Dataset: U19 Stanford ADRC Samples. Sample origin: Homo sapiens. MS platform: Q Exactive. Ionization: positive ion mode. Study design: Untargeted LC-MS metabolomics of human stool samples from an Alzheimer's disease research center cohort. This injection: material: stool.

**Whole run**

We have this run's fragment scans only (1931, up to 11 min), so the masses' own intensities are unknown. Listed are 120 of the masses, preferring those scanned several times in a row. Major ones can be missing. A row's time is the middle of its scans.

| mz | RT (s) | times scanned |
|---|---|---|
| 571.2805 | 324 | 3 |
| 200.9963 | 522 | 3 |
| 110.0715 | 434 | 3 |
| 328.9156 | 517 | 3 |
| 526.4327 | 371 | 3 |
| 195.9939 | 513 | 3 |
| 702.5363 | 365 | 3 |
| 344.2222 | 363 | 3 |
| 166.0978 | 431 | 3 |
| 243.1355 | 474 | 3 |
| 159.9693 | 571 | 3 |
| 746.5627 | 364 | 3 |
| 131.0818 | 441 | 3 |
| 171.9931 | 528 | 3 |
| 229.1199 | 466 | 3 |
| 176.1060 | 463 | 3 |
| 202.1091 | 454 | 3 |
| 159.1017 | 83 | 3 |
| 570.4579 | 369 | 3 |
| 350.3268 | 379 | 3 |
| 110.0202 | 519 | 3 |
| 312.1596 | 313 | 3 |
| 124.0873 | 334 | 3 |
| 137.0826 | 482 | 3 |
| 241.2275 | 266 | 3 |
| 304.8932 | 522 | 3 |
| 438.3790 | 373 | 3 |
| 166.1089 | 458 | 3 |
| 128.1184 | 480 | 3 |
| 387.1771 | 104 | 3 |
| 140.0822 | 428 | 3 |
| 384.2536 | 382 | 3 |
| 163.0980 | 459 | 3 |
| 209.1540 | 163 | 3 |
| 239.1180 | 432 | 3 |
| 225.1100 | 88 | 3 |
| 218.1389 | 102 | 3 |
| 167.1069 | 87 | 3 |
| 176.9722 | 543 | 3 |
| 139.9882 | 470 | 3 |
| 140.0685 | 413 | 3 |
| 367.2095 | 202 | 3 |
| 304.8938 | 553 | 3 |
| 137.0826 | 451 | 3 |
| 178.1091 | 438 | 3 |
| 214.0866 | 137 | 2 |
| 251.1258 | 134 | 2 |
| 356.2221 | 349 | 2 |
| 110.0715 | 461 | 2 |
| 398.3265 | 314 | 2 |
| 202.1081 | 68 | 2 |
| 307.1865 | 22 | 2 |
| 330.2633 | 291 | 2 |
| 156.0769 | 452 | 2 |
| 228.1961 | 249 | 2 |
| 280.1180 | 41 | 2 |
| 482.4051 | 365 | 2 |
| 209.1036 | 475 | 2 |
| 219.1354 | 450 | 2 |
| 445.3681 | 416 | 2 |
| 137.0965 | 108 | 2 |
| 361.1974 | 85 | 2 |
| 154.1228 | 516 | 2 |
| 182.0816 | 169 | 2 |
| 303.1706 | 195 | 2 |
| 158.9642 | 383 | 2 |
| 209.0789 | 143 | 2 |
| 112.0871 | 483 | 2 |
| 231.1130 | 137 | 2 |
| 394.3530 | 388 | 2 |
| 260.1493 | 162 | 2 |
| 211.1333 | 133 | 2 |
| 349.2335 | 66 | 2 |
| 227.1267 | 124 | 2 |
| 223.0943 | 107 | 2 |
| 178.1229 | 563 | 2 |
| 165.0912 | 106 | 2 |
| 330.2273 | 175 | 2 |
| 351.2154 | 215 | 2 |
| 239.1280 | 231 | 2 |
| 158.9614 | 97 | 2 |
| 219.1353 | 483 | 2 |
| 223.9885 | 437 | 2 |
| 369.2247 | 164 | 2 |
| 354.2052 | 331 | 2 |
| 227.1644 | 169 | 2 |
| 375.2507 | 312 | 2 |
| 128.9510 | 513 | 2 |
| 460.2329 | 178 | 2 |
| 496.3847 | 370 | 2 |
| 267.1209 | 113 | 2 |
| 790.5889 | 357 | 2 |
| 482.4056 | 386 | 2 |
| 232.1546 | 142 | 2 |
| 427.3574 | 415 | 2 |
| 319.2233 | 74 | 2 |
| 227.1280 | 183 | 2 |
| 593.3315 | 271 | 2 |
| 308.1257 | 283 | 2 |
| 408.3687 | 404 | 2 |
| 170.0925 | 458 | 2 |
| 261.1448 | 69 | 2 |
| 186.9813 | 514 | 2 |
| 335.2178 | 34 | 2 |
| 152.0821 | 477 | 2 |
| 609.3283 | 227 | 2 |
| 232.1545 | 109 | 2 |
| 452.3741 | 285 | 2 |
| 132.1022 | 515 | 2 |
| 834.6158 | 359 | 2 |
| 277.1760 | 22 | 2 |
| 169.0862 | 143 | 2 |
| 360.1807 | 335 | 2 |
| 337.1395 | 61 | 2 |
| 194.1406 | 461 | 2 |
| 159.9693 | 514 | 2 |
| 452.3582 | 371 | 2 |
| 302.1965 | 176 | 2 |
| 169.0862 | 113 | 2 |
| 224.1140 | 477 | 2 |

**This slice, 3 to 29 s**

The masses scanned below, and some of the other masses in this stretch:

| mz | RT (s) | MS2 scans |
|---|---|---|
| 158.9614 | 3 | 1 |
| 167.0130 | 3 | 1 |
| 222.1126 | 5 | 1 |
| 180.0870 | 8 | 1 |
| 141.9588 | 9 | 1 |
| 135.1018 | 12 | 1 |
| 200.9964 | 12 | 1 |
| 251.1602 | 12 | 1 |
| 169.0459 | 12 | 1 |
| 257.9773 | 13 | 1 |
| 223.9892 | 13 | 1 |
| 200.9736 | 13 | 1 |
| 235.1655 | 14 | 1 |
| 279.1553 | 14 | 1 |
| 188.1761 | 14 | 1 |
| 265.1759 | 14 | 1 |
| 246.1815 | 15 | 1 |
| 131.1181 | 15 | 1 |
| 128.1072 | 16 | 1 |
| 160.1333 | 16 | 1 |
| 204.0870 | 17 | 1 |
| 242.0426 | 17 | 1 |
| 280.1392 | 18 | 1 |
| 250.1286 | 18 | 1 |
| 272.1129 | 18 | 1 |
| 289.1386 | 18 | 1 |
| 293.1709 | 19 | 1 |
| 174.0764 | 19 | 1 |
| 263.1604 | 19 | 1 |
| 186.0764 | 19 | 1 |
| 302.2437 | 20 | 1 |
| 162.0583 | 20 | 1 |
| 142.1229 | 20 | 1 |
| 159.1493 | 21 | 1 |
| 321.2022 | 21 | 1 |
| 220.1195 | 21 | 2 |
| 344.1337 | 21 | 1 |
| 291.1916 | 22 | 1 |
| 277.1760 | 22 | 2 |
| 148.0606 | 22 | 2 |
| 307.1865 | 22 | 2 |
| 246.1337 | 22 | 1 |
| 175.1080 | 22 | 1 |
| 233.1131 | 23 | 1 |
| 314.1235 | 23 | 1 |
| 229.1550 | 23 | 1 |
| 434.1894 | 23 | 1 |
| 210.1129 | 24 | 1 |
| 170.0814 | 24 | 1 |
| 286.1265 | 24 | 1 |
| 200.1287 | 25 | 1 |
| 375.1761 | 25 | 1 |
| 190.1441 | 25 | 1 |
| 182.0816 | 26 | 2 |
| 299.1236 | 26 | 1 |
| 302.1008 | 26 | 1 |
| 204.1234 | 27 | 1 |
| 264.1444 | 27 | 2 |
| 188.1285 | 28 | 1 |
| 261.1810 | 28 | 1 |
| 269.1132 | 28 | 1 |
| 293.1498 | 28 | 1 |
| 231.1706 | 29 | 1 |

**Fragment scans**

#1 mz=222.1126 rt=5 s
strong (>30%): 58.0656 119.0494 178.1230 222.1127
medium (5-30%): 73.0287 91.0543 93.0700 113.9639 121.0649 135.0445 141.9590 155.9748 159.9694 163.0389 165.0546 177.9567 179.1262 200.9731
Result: Ion formula C12H16NO3+; adduct and structure open. Confidence 1.00.
Fragment ions:
222.1127 C12H16NO3+ (precursor)
178.1230 C11H16NO+ loss of CO2
165.0546 C9H9O3+ loss of C3H7N
163.0389 C9H7O3+ loss of C3H9N
135.0445 C8H7O2+ loss of C4H9NO
121.0649 C8H9O+ loss of C4H7NO2
119.0494 C8H7O+ loss of C4H9NO2
93.0700 C7H9+ loss of C5H7NO3
91.0543 C7H7+ loss of C5H9NO3
73.0287 C3H5O2+ loss of C9H11NO
58.0656 C3H8N+ loss of C9H8O3

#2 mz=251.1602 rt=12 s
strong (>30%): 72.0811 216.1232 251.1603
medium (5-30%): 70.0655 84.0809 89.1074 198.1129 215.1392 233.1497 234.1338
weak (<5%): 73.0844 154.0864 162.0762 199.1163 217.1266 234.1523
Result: Ion C10H23N2O5+, likely [M+H]+ of C10H22N2O5; structure open. Confidence 1.00. Likely class: Organooxygen compounds.
Chance of each structure for C10H22N2O5 [M+H]+:
0.05 NCCCCNCC(=O)C(O)C(O)C(O)CO (in silico)
0.04 NCCCCNC1C(O)OC(CO)C(O)C1O (in silico)
0.04 NCCCCNCC1(O)OC(CO)C(O)C1O (in silico)
0.03 NCCCCNC(C=O)C(O)C(O)C(O)CO (in silico)
0.84 something else
Fragment ions:
251.1603 C10H23N2O5+ (precursor)
234.1338 C10H20NO5+ loss of NH3
233.1497 C10H21N2O4+ loss of H2O
216.1232 C10H18NO4+ loss of H2O + NH3
215.1392 C10H19N2O3+ loss of 2 H2O
198.1129 C10H16NO3+ loss of 2 H2O + NH3
89.1074 C4H13N2+ loss of C6H10O5
84.0809 C5H10N+ loss of C5H13NO5
72.0811 C4H10N+ loss of C6H13NO5
70.0655 C4H8N+ loss of C6H15NO5

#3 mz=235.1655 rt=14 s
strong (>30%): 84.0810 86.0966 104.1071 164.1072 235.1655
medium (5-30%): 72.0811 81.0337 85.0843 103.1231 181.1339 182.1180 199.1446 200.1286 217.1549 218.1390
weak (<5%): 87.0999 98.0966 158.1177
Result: Ion C10H23N2O4+, likely [M+H]+ of C10H22N2O4; structure open. Confidence 0.92.
Fragment ions:
235.1655 C10H23N2O4+ (precursor)
218.1390 C10H20NO4+ loss of NH3
217.1549 C10H21N2O3+ loss of H2O
200.1286 C10H18NO3+ loss of H2O + NH3
199.1446 C10H19N2O2+ loss of 2 H2O
182.1180 C10H16NO2+ loss of 2 H2O + NH3
181.1339 C10H17N2O+ loss of 3 H2O
164.1072 C10H14NO+
158.1177 C8H16NO2+ loss of C2H7NO2
104.1071 C5H14NO+ loss of C5H9NO3
103.1231 C5H15N2+ loss of C5H8O4
98.0966 C6H12N+ loss of C4H11NO4
86.0966 C5H12N+ loss of C5H11NO4
84.0810 C5H10N+ loss of C5H13NO4
81.0337 C5H5O+
72.0811 C4H10N+ loss of C6H13NO4

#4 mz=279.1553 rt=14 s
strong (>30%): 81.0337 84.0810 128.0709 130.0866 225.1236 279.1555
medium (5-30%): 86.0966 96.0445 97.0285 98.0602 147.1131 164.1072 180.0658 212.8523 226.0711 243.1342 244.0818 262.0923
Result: Ion C11H23N2O6+, likely [M+H]+ of C11H22N2O6; structure open. Confidence 0.96. Likely class: Carboxylic acids and derivatives.
Chance of each structure for C11H22N2O6 [M+H]+:
0.40 NC(CCCCNCC(=O)C(O)C(O)CO)C(=O)O
0.23 NC(CCCCNCC1(O)OCC(O)C1O)C(=O)O
0.37 something else
Fragment ions:
279.1555 C11H23N2O6+ (precursor)
243.1342 C11H19N2O4+ loss of 2 H2O
225.1236 C11H17N2O3+ loss of 3 H2O
180.0658 C9H10NO3+
164.1072 C10H14NO+
147.1131 C6H15N2O2+ loss of C5H8O4
130.0866 C6H12NO2+ loss of C5H11NO4
128.0709 C6H10NO2+ loss of C5H13NO4
98.0602 C5H8NO+ loss of C6H15NO5
97.0285 C5H5O2+
96.0445 C5H6NO+
86.0966 C5H12N+ loss of C6H11NO6
84.0810 C5H10N+ loss of C6H13NO6
81.0337 C5H5O+

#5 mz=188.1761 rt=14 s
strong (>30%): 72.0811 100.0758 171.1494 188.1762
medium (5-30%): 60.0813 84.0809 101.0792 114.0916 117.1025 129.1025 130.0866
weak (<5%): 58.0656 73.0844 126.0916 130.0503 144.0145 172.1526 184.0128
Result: C9H21N3O, seen as [M+H]+. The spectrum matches N1-Acetylspermidine, CC(=O)NCCCNCCCCN (MSI level 2). (Carboximidic acids and derivatives).
Fragment ions:
188.1762 C9H22N3O+ (precursor)
171.1494 C9H19N2O+ loss of NH3
129.1025 C6H13N2O+ from *CNCCCNC(C)=O
117.1025 C5H13N2O+ from *NCCCNC(C)=O
114.0916 C6H12NO+ loss of C3H10N2
100.0758 C5H10NO+ from *CCCNC(C)=O
84.0809 C5H10N+ loss of C4H12N2O
72.0811 C4H10N+ from *CCCCN
60.0813 C3H10N+ loss of C6H12N2O
58.0656 C3H8N+ loss of C6H14N2O

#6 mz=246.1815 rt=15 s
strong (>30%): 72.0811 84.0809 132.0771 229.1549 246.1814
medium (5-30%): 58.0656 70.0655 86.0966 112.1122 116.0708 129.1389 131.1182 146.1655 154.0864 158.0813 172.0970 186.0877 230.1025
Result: Ion C11H24N3O3+, likely [M+H]+ of C11H23N3O3; structure open. Confidence 0.94. Likely class: Carboxylic acids and derivatives.
Chance of each structure for C11H23N3O3 [M+H]+:
0.45 N8-succinylspermidine, NCCCNCCCCNC(=O)CCC(=O)O
0.55 something else
Fragment ions:
246.1814 C11H24N3O3+ (precursor)
229.1549 C11H21N2O3+ loss of NH3
172.0970 C8H14NO3+ loss of C3H10N2
158.0813 C7H12NO3+ loss of C4H12N2
154.0864 C8H12NO2+
146.1655 C7H20N3+ loss of C4H4O3
132.0771 C4H10N3O2+ loss of C7H14O
131.1182 C6H15N2O+ loss of C5H9NO2
129.1389 C7H17N2+ loss of C4H7NO3
116.0708 C5H10NO2+ loss of C6H14N2O
112.1122 C7H14N+ loss of C4H10N2O3
86.0966 C5H12N+ loss of C6H12N2O3
84.0809 C5H10N+ loss of C6H14N2O3
72.0811 C4H10N+ loss of C7H14N2O3
70.0655 C4H8N+ loss of C7H16N2O3
58.0656 C3H8N+ loss of C8H16N2O3

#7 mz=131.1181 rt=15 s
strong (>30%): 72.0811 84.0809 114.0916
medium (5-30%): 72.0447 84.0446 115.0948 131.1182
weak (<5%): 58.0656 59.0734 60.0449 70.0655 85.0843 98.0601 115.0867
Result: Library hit: N-acetylputrescine; C6H14N2O; [M+H]+; C(CN)CCNC(C)=O. Compound class: Organic acids and derivatives > Carboximidic acids and derivatives.
Fragment ions:
131.1182 C6H15N2O+ (precursor)
115.0867 C5H11N2O+ loss of CH4
114.0916 C6H12NO+ loss of NH3
84.0809 C5H10N+ loss of CH5NO
72.0811 C4H10N+ from *CCCCN
72.0447 C3H6NO+ loss of C3H9N
60.0449 C2H6NO+ loss of C4H9N

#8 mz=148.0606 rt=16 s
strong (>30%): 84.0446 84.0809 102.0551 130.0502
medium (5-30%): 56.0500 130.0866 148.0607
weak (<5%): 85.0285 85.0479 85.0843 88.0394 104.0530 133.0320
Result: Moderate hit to glutamic acid, NC(CCC(=O)O)C(=O)O; C5H9NO4 as [M+H]+. The formula is firmer than the structure. Compound class: Carboxylic acids and derivatives.
Fragment ions:
148.0607 C5H10NO4+ (precursor)
130.0502 C5H8NO3+ loss of H2O
102.0551 C4H8NO2+ loss of CH2O2
85.0285 C4H5O2+ loss of CH5NO2
84.0446 C4H6NO+ loss of CH2O2 + H2O
56.0500 C3H6N+ loss of C2H4O4

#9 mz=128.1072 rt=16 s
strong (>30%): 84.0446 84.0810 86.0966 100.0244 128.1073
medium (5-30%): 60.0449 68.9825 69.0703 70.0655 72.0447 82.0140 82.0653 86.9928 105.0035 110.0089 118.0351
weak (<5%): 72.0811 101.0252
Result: Ion formula C7H14NO+; adduct and structure open. Confidence 0.99.
Fragment ions:
128.1073 C7H14NO+ (precursor)
86.0966 C5H12N+ loss of C2H2O
84.0810 C5H10N+ loss of C2H4O
84.0446 C4H6NO+ loss of C3H8
82.0653 C5H8N+ loss of C2H6O
72.0811 C4H10N+ loss of C3H4O
72.0447 C3H6NO+ loss of C4H8
70.0655 C4H8N+ loss of C3H6O
69.0703 C5H9+ loss of C2H5NO
60.0449 C2H6NO+ loss of C5H8

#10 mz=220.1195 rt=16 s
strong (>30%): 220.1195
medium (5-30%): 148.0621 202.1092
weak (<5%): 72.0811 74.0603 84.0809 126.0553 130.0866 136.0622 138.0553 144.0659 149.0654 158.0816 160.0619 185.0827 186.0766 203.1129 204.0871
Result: [M+H]+ of C10H13N5O, probably Zeatin, CC(=CCNc1nc[nH]c2ncnc1-2)CO. Confidence 0.88. Likely class: Imidazopyrimidines.
Chance of each structure for C10H13N5O [M+H]+:
0.88 Zeatin, CC(=CCNc1nc[nH]c2ncnc1-2)CO
0.12 something else
Fragment ions:
220.1195 C10H14N5O+ (precursor)
202.1092 C10H12N5+ loss of H2O
160.0619 C7H6N5+ loss of C3H8O
148.0621 C6H6N5+ from *CNc1nc[nH]c2ncnc1-2
136.0622 C5H6N5+ protonated adenine
84.0809 C5H10N+ loss of C5H4N4O
74.0603 C3H8NO+ loss of C7H6N4
72.0811 C4H10N+ loss of C6H4N4O

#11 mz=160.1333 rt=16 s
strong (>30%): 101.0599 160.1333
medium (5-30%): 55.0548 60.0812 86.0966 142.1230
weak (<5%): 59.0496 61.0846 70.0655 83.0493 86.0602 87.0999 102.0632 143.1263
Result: Ion formula C8H18NO2+; adduct and structure open. Confidence 1.00.
Fragment ions:
160.1333 C8H18NO2+ (precursor)
142.1230 C8H16NO+ loss of H2O
101.0599 C5H9O2+ loss of C3H9N
86.0966 C5H12N+ loss of C3H6O2
83.0493 C5H7O+
60.0812 C3H10N+ loss of C5H8O2
55.0548 C4H7+ loss of C4H11NO2

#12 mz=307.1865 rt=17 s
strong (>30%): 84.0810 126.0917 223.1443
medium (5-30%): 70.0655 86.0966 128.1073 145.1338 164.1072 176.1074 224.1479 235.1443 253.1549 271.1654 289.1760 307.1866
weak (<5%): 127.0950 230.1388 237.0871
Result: Ion C13H27N2O6+, likely [M+H]+ of C13H26N2O6; structure open. Confidence 0.99. Likely class: Organooxygen compounds.
Chance of each structure for C13H26N2O6 [M+H]+:
0.18 CC(=O)NCCCCCNCC(=O)C(O)C(O)C(O)CO (in silico)
0.03 CC(=O)NCCCCCNCC1(O)OC(CO)C(O)C1O (in silico)
0.79 something else
Fragment ions:
307.1866 C13H27N2O6+ (precursor)
289.1760 C13H25N2O5+ loss of H2O
271.1654 C13H23N2O4+ loss of 2 H2O
253.1549 C13H21N2O3+ loss of 3 H2O
235.1443 C13H19N2O2+
223.1443 C12H19N2O2+
176.1074 C11H14NO+
164.1072 C10H14NO+
145.1338 C7H17N2O+ loss of C6H10O5
128.1073 C7H14NO+ loss of C6H13NO5
126.0917 C7H12NO+ loss of C6H15NO5
86.0966 C5H12N+
84.0810 C5H10N+
70.0655 C4H8N+

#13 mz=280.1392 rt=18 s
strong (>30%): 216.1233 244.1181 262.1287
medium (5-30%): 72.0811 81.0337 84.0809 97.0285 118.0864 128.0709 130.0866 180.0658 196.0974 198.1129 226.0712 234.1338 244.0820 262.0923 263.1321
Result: Ion C11H22NO7+, likely [M+H]+ of C11H21NO7; structure open. Confidence 1.00. Likely class: Carboxylic acids and derivatives.
Chance of each structure for C11H21NO7 [M+H]+:
0.14 CC(C)C(NCC(=O)C(O)C(O)C(O)CO)C(=O)O
0.11 N-(1-Deoxy-1-fructosyl)valine, CC(C)C(NCC1(O)OC(CO)C(O)C1O)C(=O)O
0.09 N-(1-deoxy-fructopyranos-1-yl)-valine betaine, CC(C)C(NCC1(O)OCC(O)C(O)C1O)C(=O)O
0.66 something else
Fragment ions:
262.1287 C11H20NO6+ loss of H2O
244.1181 C11H18NO5+ loss of 2 H2O
234.1338 C10H20NO5+ loss of CH2O2
216.1233 C10H18NO4+ loss of CH2O2 + H2O
198.1129 C10H16NO3+
196.0974 C10H14NO3+
180.0658 C9H10NO3+
130.0866 C6H12NO2+ loss of C5H10O5
128.0709 C6H10NO2+ loss of C5H12O5
118.0864 C5H12NO2+ loss of C6H10O5
97.0285 C5H5O2+
84.0809 C5H10N+ loss of C6H12O7
81.0337 C5H5O+
72.0811 C4H10N+

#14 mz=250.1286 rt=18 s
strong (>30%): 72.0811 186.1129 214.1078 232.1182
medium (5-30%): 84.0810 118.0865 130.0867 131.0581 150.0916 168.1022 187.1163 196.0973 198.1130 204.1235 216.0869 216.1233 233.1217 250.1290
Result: Ion C10H20NO6+, likely [M+H]+ of C10H19NO6; structure open. Confidence 0.99. Likely class: Carboxylic acids and derivatives.
Chance of each structure for C10H19NO6 [M+H]+:
0.14 CC(C)C(NCC1(O)OCC(O)C1O)C(=O)O (in silico)
0.13 CC(C)C(NCC(=O)C(O)C(O)CO)C(=O)O
0.04 O=C(O)CCCCNCC1(O)OCC(O)C1O
0.69 something else
Fragment ions:
250.1290 C10H20NO6+ (precursor)
232.1182 C10H18NO5+ loss of H2O
216.0869 C9H14NO5+
214.1078 C10H16NO4+ loss of 2 H2O
204.1235 C9H18NO4+ loss of CH2O2
196.0973 C10H14NO3+ loss of 3 H2O
186.1129 C9H16NO3+ loss of CH2O2 + H2O
168.1022 C9H14NO2+
150.0916 C9H12NO+
130.0867 C6H12NO2+ loss of C4H8O4
118.0865 C5H12NO2+ loss of C5H8O4
84.0810 C5H10N+ loss of C5H10O6
72.0811 C4H10N+ loss of C6H10O6

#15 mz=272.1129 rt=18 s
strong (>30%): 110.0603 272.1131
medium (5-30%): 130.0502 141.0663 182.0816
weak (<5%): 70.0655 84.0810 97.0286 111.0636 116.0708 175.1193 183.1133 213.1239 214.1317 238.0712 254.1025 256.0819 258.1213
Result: Best ion formula, uncertain: C12H18NO6+. This ion alone may not settle the call. Confidence 0.50.
Fragment ions:
272.1131 C12H18NO6+ (precursor)
256.0819 C11H14NO6+ loss of CH4
238.0712 C11H12NO5+
182.0816 C9H12NO3+ loss of C3H6O3
130.0502 C5H8NO3+ loss of C7H10O3
116.0708 C5H10NO2+ loss of C7H8O4
110.0603 C6H8NO+ loss of C6H10O5
97.0286 C5H5O2+ loss of C7H13NO4
84.0810 C5H10N+ loss of C7H8O6
70.0655 C4H8N+

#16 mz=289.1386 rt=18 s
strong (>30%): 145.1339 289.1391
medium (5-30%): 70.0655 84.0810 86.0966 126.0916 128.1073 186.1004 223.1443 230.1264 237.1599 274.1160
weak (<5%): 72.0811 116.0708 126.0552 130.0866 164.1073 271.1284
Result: By mass alone: 164.1073 C10H14NO+, 145.1339 C7H17N2O+, 130.0866 C6H12NO2+, 128.1073 C7H14NO+, 126.0916 C7H12NO+, 126.0552 C6H8NO2+, 116.0708 C5H10NO2+, 86.0966 C5H12N+, 84.0810 C5H10N+, 72.0811 C4H10N+, 70.0655 C4H8N+. Possible markers: 86.0966 (leucine or isoleucine immonium), 84.0810 (lysine or pipecolate immonium), 70.0655 (proline immonium).

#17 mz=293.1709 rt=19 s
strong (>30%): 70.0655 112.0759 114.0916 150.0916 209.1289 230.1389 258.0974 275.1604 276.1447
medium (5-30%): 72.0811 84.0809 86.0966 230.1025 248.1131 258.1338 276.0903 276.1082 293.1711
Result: Ion C12H25N2O6+, likely [M+H]+ of C12H24N2O6; structure open. Confidence 0.95.
Fragment ions:
293.1711 C12H25N2O6+ (precursor)
276.1447 C12H22NO6+ loss of NH3
275.1604 C12H23N2O5+ loss of H2O
258.1338 C12H20NO5+ loss of H2O + NH3
248.1131 C10H18NO6+ loss of C2H7N
230.1389 C11H20NO4+ loss of CH5NO2
230.1025 C10H16NO5+
209.1289 C11H17N2O2+
150.0916 C9H12NO+
114.0916 C6H12NO+ loss of C6H13NO5
112.0759 C6H10NO+ loss of C6H15NO5
86.0966 C5H12N+
84.0809 C5H10N+
72.0811 C4H10N+
70.0655 C4H8N+

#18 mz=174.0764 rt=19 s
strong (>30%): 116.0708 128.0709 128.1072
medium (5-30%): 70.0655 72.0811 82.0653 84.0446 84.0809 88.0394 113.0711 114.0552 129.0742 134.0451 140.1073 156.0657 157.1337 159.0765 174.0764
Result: Ion C7H12NO4+, likely [M+H]+ of C7H11NO4; structure open. Confidence 0.92.
Fragment ions:
174.0764 C7H12NO4+ (precursor)
156.0657 C7H10NO3+ loss of H2O
134.0451 C4H8NO4+ loss of C3H4
128.0709 C6H10NO2+ loss of CH2O2
116.0708 C5H10NO2+ loss of C2H2O2
114.0552 C5H8NO2+ loss of C2H4O2
88.0394 C3H6NO2+ loss of C4H6O2
84.0809 C5H10N+ loss of C2H2O4
84.0446 C4H6NO+ loss of C3H6O3
82.0653 C5H8N+ loss of C2H4O4
72.0811 C4H10N+ loss of C3H2O4
70.0655 C4H8N+ loss of C3H4O4

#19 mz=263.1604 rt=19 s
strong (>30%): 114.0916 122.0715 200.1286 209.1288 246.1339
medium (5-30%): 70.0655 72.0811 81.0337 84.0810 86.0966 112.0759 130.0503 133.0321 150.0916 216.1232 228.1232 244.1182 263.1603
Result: Ion C11H23N2O5+, likely [M+H]+ of C11H22N2O5; structure open. Confidence 0.86.
Chance of each structure for C11H22N2O5 [M+H]+:
0.10 CC(=O)NCCCCNCC(=O)C(O)C(O)CO (in silico)
0.90 something else
Fragment ions:
263.1603 C11H23N2O5+ (precursor)
246.1339 C11H20NO5+ loss of NH3
228.1232 C11H18NO4+ loss of H2O + NH3
216.1232 C10H18NO4+ loss of CH5NO
209.1288 C11H17N2O2+ loss of 3 H2O
200.1286 C10H18NO3+ loss of CH5NO2
150.0916 C9H12NO+
130.0503 C5H8NO3+ loss of C6H15NO2
114.0916 C6H12NO+ loss of C5H11NO4
112.0759 C6H10NO+ loss of C5H13NO4
86.0966 C5H12N+ loss of C6H11NO5
84.0810 C5H10N+ loss of C6H13NO5
81.0337 C5H5O+
72.0811 C4H10N+ loss of C7H13NO5
70.0655 C4H8N+ loss of C7H15NO5

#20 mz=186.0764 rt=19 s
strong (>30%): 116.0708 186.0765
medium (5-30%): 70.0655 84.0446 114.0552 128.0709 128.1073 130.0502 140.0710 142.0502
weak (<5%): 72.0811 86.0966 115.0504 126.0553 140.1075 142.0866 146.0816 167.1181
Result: Ion formula C8H12NO4+; adduct and structure open. Confidence 0.91. Likely class: Carboxylic acids and derivatives.
Fragment ions:
186.0765 C8H12NO4+ (precursor)
142.0502 C6H8NO3+ loss of C2H4O
140.0710 C7H10NO2+ loss of CH2O2
130.0502 C5H8NO3+ loss of C3H4O
128.0709 C6H10NO2+ loss of C2H2O2
116.0708 C5H10NO2+ loss of C3H2O2
114.0552 C5H8NO2+ loss of C3H4O2
84.0446 C4H6NO+ loss of C4H6O3
70.0655 C4H8N+ loss of C4H4O4

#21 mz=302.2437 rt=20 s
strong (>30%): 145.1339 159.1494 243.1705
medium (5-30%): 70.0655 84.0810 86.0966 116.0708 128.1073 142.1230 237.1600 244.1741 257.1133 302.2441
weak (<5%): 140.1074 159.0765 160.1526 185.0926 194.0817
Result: Neutral losses: C3H9N to 243.1705. By mass alone: 159.1494 C8H19N2O+, 145.1339 C7H17N2O+, 142.1230 C8H16NO+, 128.1073 C7H14NO+, 116.0708 C5H10NO2+, 86.0966 C5H12N+, 84.0810 C5H10N+, 70.0655 C4H8N+. Possible markers: 86.0966 (leucine or isoleucine immonium), 84.0810 (lysine or pipecolate immonium). Formula candidates: C15H32N3O3+, score 0.34.

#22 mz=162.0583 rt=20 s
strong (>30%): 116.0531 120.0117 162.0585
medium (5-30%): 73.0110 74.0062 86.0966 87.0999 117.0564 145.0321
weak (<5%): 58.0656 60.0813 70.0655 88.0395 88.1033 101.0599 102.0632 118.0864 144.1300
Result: [M+H]+ of C6H11NO2S; best candidate, uncertain: S-allyl-L-cysteine, C=CCSCC(N)C(=O)O. Confidence 0.57. Likely class: Carboxylic acids and derivatives.
Chance of each structure for C6H11NO2S [M+H]+:
0.57 S-allyl-L-cysteine, C=CCSCC(N)C(=O)O
0.05 6-methylthiomorpholine-3-carboxylic acid, CC1CNC(C(=O)O)CS1
0.03 5-methylthiomorpholine-3-carboxylic acid, CC1CSCC(C(=O)O)N1
0.35 something else
Fragment ions:
162.0585 C6H12NO2S+ (precursor)
145.0321 C6H9O2S+ loss of NH3
120.0117 C3H6NO2S+ loss of C3H6
116.0531 C5H10NS+ loss of CH2O2
86.0966 C5H12N+ loss of CO2S
74.0062 C2H4NS+ loss of C4H8O2
73.0110 C3H5S+ loss of C3H7NO2

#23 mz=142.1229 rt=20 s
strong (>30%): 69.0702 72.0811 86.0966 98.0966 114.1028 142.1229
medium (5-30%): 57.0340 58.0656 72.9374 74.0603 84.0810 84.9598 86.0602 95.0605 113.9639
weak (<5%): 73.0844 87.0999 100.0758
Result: Ion C8H16NO+, likely [M+H]+ of C8H15NO; structure open. Confidence 0.76.
Fragment ions:
142.1229 C8H16NO+ (precursor)
100.0758 C5H10NO+ loss of C3H6
98.0966 C6H12N+ loss of C2H4O
86.0966 C5H12N+ loss of C3H4O
86.0602 C4H8NO+ loss of C4H8
84.0810 C5H10N+ loss of C3H6O
74.0603 C3H8NO+ loss of C5H8
72.0811 C4H10N+ loss of C4H6O
69.0702 C5H9+ loss of C3H7NO
58.0656 C3H8N+ loss of C5H8O
57.0340 C3H5O+ loss of C5H11N

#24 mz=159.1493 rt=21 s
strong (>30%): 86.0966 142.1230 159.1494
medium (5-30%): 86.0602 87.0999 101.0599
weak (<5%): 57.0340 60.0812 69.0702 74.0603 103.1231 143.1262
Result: Putatively C3:0 Cadaverine (C8H18N2O, [M+H]+): CCC(=O)NCCCCCN.
Fragment ions:
159.1494 C8H19N2O+ (precursor)
142.1230 C8H16NO+ loss of NH3
103.1231 C5H15N2+ from *NCCCCCN
86.0966 C5H12N+ from *CCCCCN
86.0602 C4H8NO+ from *CNC(=O)CC
74.0603 C3H8NO+ loss of C5H11N
69.0702 C5H9+ loss of C3H10N2O
60.0812 C3H10N+ loss of C5H9NO
57.0340 C3H5O+ loss of C5H14N2

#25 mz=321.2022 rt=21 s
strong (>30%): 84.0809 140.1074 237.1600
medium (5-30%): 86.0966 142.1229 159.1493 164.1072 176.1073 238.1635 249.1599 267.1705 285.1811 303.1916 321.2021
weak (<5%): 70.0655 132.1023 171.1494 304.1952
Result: Ion C14H29N2O6+, likely [M+H]+ of C14H28N2O6; structure open. Confidence 0.97.
Chance of each structure for C14H28N2O6 [M+H]+:
0.20 CCC(=O)NCCCCCNCC(=O)C(O)C(O)C(O)CO (in silico)
0.80 something else
Fragment ions:
321.2021 C14H29N2O6+ (precursor)
303.1916 C14H27N2O5+ loss of H2O
285.1811 C14H25N2O4+ loss of 2 H2O
267.1705 C14H23N2O3+ loss of 3 H2O
249.1599 C14H21N2O2+
237.1600 C13H21N2O2+
176.1073 C11H14NO+
164.1072 C10H14NO+
159.1493 C8H19N2O+ loss of C6H10O5
142.1229 C8H16NO+ loss of C6H13NO5
140.1074 C8H14NO+ loss of C6H15NO5
132.1023 C6H14NO2+ loss of C8H15NO4
86.0966 C5H12N+
84.0809 C5H10N+

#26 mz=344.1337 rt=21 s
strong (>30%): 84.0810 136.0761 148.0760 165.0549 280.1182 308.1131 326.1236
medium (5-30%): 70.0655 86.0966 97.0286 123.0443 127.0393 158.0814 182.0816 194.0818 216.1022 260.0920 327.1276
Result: [M+H]+ of C15H21NO8; probably N-Fructosyl tyrosine, O=C(O)C(Cc1ccc(O)cc1)NCC1(O)OC(CO)C(O)C1O or a near isomer. Confidence 0.87. Likely class: Carboxylic acids and derivatives.
Chance of each structure for C15H21NO8 [M+H]+:
0.27 N-Fructosyl tyrosine, O=C(O)C(Cc1ccc(O)cc1)NCC1(O)OC(CO)C(O)C1O
0.15 N-(1-deoxy-fructopyranos-1-yl)-tyrosine betaine, O=C(O)C(Cc1ccc(O)cc1)NCC1(O)OCC(O)C(O)C1O
0.03 O=C(O)C(Cc1ccc(O)cc1)NCC(=O)C(O)C(O)C(O)CO
0.55 something else
Fragment ions:
326.1236 C15H20NO7+ loss of H2O
308.1131 C15H18NO6+ loss of 2 H2O
280.1182 C14H18NO5+ loss of CH2O2 + H2O
260.0920 C14H14NO4+
216.1022 C13H14NO2+
194.0818 C10H12NO3+ loss of C5H10O5
182.0816 C9H12NO3+ loss of C6H10O5
165.0549 C9H9O3+ loss of C6H13NO5
158.0814 C7H12NO3+ loss of C8H10O5
148.0760 C9H10NO+ loss of C6H12O7
136.0761 C8H10NO+
127.0393 C6H7O3+
123.0443 C7H7O2+
97.0286 C5H5O2+
86.0966 C5H12N+
84.0810 C5H10N+
70.0655 C4H8N+

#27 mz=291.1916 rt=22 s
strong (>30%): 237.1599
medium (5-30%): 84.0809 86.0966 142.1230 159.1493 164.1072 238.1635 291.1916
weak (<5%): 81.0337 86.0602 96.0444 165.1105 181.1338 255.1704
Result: Best ion formula, uncertain: C13H27N2O5+. Confidence 0.51.
Chance of each structure for C13H26N2O5 [M+H]+:
0.13 CCC(=O)NCCCCCNCC(=O)C(O)C(O)CO (in silico)
0.87 something else
Fragment ions:
291.1916 C13H27N2O5+ (precursor)
237.1599 C13H21N2O2+ loss of 3 H2O
164.1072 C10H14NO+
159.1493 C8H19N2O+ loss of C5H8O4
142.1230 C8H16NO+ loss of C5H11NO4
86.0966 C5H12N+
84.0809 C5H10N+
81.0337 C5H5O+

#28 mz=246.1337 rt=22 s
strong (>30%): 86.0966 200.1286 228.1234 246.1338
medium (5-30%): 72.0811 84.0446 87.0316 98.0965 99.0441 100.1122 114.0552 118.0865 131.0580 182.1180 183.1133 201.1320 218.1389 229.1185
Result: Comes out with scan 19, and together they fit one molecule, C11H22N2O5, as [M+H]+ there and [M+H-NH3]+ here. That would make the ion C11H20NO5+.
Fragment ions:
246.1338 C11H20NO5+ (precursor)
228.1234 C11H18NO4+ loss of H2O
218.1389 C10H20NO4+ loss of CO
200.1286 C10H18NO3+ loss of CH2O2
182.1180 C10H16NO2+ loss of CH2O2 + H2O
118.0865 C5H12NO2+ loss of C6H8O3
114.0552 C5H8NO2+ loss of C6H12O3
100.1122 C6H14N+ loss of C5H6O5
99.0441 C5H7O2+ loss of C6H13NO3
98.0965 C6H12N+ loss of C5H8O5
86.0966 C5H12N+ loss of C6H8O5
84.0446 C4H6NO+ loss of C7H14O4
72.0811 C4H10N+ loss of C7H10O5

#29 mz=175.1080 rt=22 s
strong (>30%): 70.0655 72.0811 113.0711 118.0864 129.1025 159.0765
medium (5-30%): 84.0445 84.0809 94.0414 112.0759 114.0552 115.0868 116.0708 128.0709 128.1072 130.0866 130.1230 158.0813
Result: Level 3: C7H14N2O3 | [M+H]+ | Gly-Val or isomer | CC(C)C(NC(=O)CN)C(=O)O. Belongs to Organic acids and derivatives / Carboxylic acids and derivatives.
Fragment ions:
159.0765 C6H11N2O3+ loss of CH4
130.0866 C6H12NO2+ loss of CH3NO
129.1025 C6H13N2O+ loss of CH2O2
128.0709 C6H10NO2+ loss of CH5NO
118.0864 C5H12NO2+ loss of C2H3NO
116.0708 C5H10NO2+ loss of C2H5NO
115.0868 C5H11N2O+ loss of C2H4O2
114.0552 C5H8NO2+ loss of C2H7NO
113.0711 C5H9N2O+ loss of C2H6O2
84.0809 C5H10N+ loss of C2H5NO3
84.0445 C4H6NO+ loss of C3H9NO2
72.0811 C4H10N+ loss of C3H5NO3
70.0655 C4H8N+ loss of C3H7NO3

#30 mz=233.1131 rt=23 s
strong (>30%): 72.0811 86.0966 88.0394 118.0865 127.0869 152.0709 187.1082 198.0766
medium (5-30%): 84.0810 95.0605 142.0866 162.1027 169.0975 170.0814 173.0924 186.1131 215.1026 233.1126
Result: Tentatively Aspartyl-Valine, CC(C)C(NC(=O)C(N)CC(=O)O)C(=O)O or a related isomer (C9H16N2O5, [M+H]+). Confidence 0.51. Likely class: Carboxylic acids and derivatives.
Chance of each structure for C9H16N2O5 [M+H]+:
0.19 Aspartyl-Valine, CC(C)C(NC(=O)C(N)CC(=O)O)C(=O)O
0.81 something else
Fragment ions:
233.1126 C9H17N2O5+ (precursor)
215.1026 C9H15N2O4+ loss of H2O
198.0766 C9H12NO4+ loss of H2O + NH3
187.1082 C8H15N2O3+ loss of CH2O2
173.0924 C7H13N2O3+ loss of C2H4O2
170.0814 C8H12NO3+ loss of CH5NO2
169.0975 C8H13N2O2+ loss of CH2O2 + H2O
152.0709 C8H10NO2+
142.0866 C7H12NO2+ loss of C2H5NO3
127.0869 C6H11N2O+ loss of C3H6O4
118.0865 C5H12NO2+ loss of C4H5NO3
95.0605 C5H7N2+ loss of C4H10O5
88.0394 C3H6NO2+ loss of C6H11NO3
86.0966 C5H12N+ loss of C4H5NO5
84.0810 C5H10N+ loss of C4H7NO5
72.0811 C4H10N+ loss of C5H7NO5

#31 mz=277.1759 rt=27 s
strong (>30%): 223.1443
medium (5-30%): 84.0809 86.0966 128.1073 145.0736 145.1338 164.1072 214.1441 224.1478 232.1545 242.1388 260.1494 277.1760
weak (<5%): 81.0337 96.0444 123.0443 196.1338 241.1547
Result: Best ion formula, uncertain: C12H25N2O5+. Confidence 0.78.
Fragment ions:
277.1760 C12H25N2O5+ (precursor)
260.1494 C12H22NO5+ loss of NH3
242.1388 C12H20NO4+ loss of H2O + NH3
232.1545 C11H22NO4+ loss of CH3NO
223.1443 C12H19N2O2+ loss of 3 H2O
214.1441 C11H20NO3+ loss of CH5NO2
164.1072 C10H14NO+
145.1338 C7H17N2O+ loss of C5H8O4
128.1073 C7H14NO+ loss of C5H11NO4
86.0966 C5H12N+ loss of C7H13NO5
84.0809 C5H10N+ loss of C7H15NO5

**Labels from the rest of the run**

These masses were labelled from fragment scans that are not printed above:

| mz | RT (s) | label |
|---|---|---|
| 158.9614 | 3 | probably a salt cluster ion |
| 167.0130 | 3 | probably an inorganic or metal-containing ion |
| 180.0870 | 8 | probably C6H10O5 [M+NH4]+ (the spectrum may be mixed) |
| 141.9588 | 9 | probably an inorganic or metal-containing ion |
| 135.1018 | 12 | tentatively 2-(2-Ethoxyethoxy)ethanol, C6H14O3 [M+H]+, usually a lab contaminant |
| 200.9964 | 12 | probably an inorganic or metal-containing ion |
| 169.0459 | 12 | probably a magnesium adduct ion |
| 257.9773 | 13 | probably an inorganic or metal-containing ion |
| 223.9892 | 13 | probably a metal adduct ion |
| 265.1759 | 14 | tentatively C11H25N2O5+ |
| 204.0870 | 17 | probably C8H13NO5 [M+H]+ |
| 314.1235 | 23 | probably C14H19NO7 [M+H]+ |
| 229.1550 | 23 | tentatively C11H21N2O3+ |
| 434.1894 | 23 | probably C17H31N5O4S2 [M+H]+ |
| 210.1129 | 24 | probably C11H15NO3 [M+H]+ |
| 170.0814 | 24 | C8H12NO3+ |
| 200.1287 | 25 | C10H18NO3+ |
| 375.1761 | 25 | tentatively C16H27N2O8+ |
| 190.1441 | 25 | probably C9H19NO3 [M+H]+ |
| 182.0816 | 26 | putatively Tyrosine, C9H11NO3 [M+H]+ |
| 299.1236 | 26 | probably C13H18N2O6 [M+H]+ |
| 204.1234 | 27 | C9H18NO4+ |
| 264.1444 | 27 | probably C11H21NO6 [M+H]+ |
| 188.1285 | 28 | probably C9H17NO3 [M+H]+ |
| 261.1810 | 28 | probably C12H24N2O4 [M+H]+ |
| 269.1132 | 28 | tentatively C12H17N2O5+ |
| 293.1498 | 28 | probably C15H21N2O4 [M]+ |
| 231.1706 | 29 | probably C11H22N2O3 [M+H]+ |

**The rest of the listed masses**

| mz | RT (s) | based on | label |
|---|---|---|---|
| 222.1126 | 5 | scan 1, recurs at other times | C12H16NO3+ (perhaps background, or a peak's tail) |
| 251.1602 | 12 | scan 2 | probably C10H22N2O5 [M+H]+ |
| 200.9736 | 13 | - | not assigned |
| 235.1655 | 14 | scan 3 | probably C10H22N2O4 [M+H]+ |
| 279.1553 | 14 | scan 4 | probably C11H22N2O6 [M+H]+ |
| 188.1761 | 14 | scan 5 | putatively N1-Acetylspermidine, C9H21N3O [M+H]+ |
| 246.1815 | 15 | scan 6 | probably C11H23N3O3 [M+H]+ |
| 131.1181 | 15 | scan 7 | putatively N-acetylputrescine, C6H14N2O [M+H]+ |
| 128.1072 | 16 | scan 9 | C7H14NO+ |
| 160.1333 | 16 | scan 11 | C8H18NO2+ |
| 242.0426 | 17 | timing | probably [M+K]+ of the molecule that gives 204.0870 (C8H13NO5) |
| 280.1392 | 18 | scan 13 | probably C11H21NO7 [M+H]+ |
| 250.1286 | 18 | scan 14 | probably C10H19NO6 [M+H]+ |
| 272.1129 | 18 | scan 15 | tentatively C12H18NO6+ |
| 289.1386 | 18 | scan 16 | not assigned |
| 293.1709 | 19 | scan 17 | probably C12H24N2O6 [M+H]+ |
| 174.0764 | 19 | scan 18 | probably C7H11NO4 [M+H]+ |
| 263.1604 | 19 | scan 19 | probably C11H22N2O5 [M+H]+ |
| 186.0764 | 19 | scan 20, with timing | probably [M+H-H2O]+ of the molecule that gives 204.0870 (C8H13NO5) |
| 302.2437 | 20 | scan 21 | not assigned |
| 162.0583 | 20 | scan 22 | tentatively S-allyl-L-cysteine, C6H11NO2S [M+H]+ |
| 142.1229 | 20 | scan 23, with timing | probably [M+H-NH3]+ of the molecule that gives 159.1493 (putatively C3:0 Cadaverine) |
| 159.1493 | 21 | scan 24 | putatively C3:0 Cadaverine, C8H18N2O [M+H]+ |
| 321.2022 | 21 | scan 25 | probably C14H28N2O6 [M+H]+ |
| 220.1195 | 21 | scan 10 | likely Zeatin, C10H13N5O [M+H]+ |
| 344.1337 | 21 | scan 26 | likely N-Fructosyl tyrosine or an isomer, C15H21NO8 [M+H]+ |
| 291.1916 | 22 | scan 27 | tentatively C13H27N2O5+ |
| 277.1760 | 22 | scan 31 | tentatively C12H25N2O5+ |
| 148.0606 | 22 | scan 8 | tentatively glutamic acid or an isomer, C5H9NO4 [M+H]+ |
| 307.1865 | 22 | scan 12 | probably C13H26N2O6 [M+H]+ |
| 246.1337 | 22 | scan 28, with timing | probably [M+H-NH3]+ of the molecule that gives 263.1604 (C11H22N2O5) |
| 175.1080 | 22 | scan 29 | tentatively Gly-Val or an isomer, C7H14N2O3 [M+H]+ |
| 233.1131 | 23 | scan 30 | tentatively Aspartyl-Valine or an isomer, C9H16N2O5 [M+H]+ |
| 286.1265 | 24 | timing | probably [M+Na]+ of the molecule that gives 264.1444 (C11H21NO6) |
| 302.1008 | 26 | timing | probably [M+K]+ of the molecule that gives 264.1444 (C11H21NO6) |

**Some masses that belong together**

- At 17 s, 3 masses probably come from one molecule, C8H13NO5: 204.0870 [M+H]+, 242.0426 [M+K]+ and 186.0764 [M+H-H2O]+.
- At 19 s, 2 masses probably come from one molecule, C11H22N2O5: 263.1604 [M+H]+ and 246.1337 [M+H-NH3]+.
- At 21 s, 2 masses probably come from one molecule, putatively C3:0 Cadaverine (C8H18N2O): 159.1493 [M+H]+ and 142.1229 [M+H-NH3]+.
- At 27 s, 3 masses probably come from one molecule, C11H21NO6: 264.1444 [M+H]+, 286.1265 [M+Na]+ and 302.1008 [M+K]+.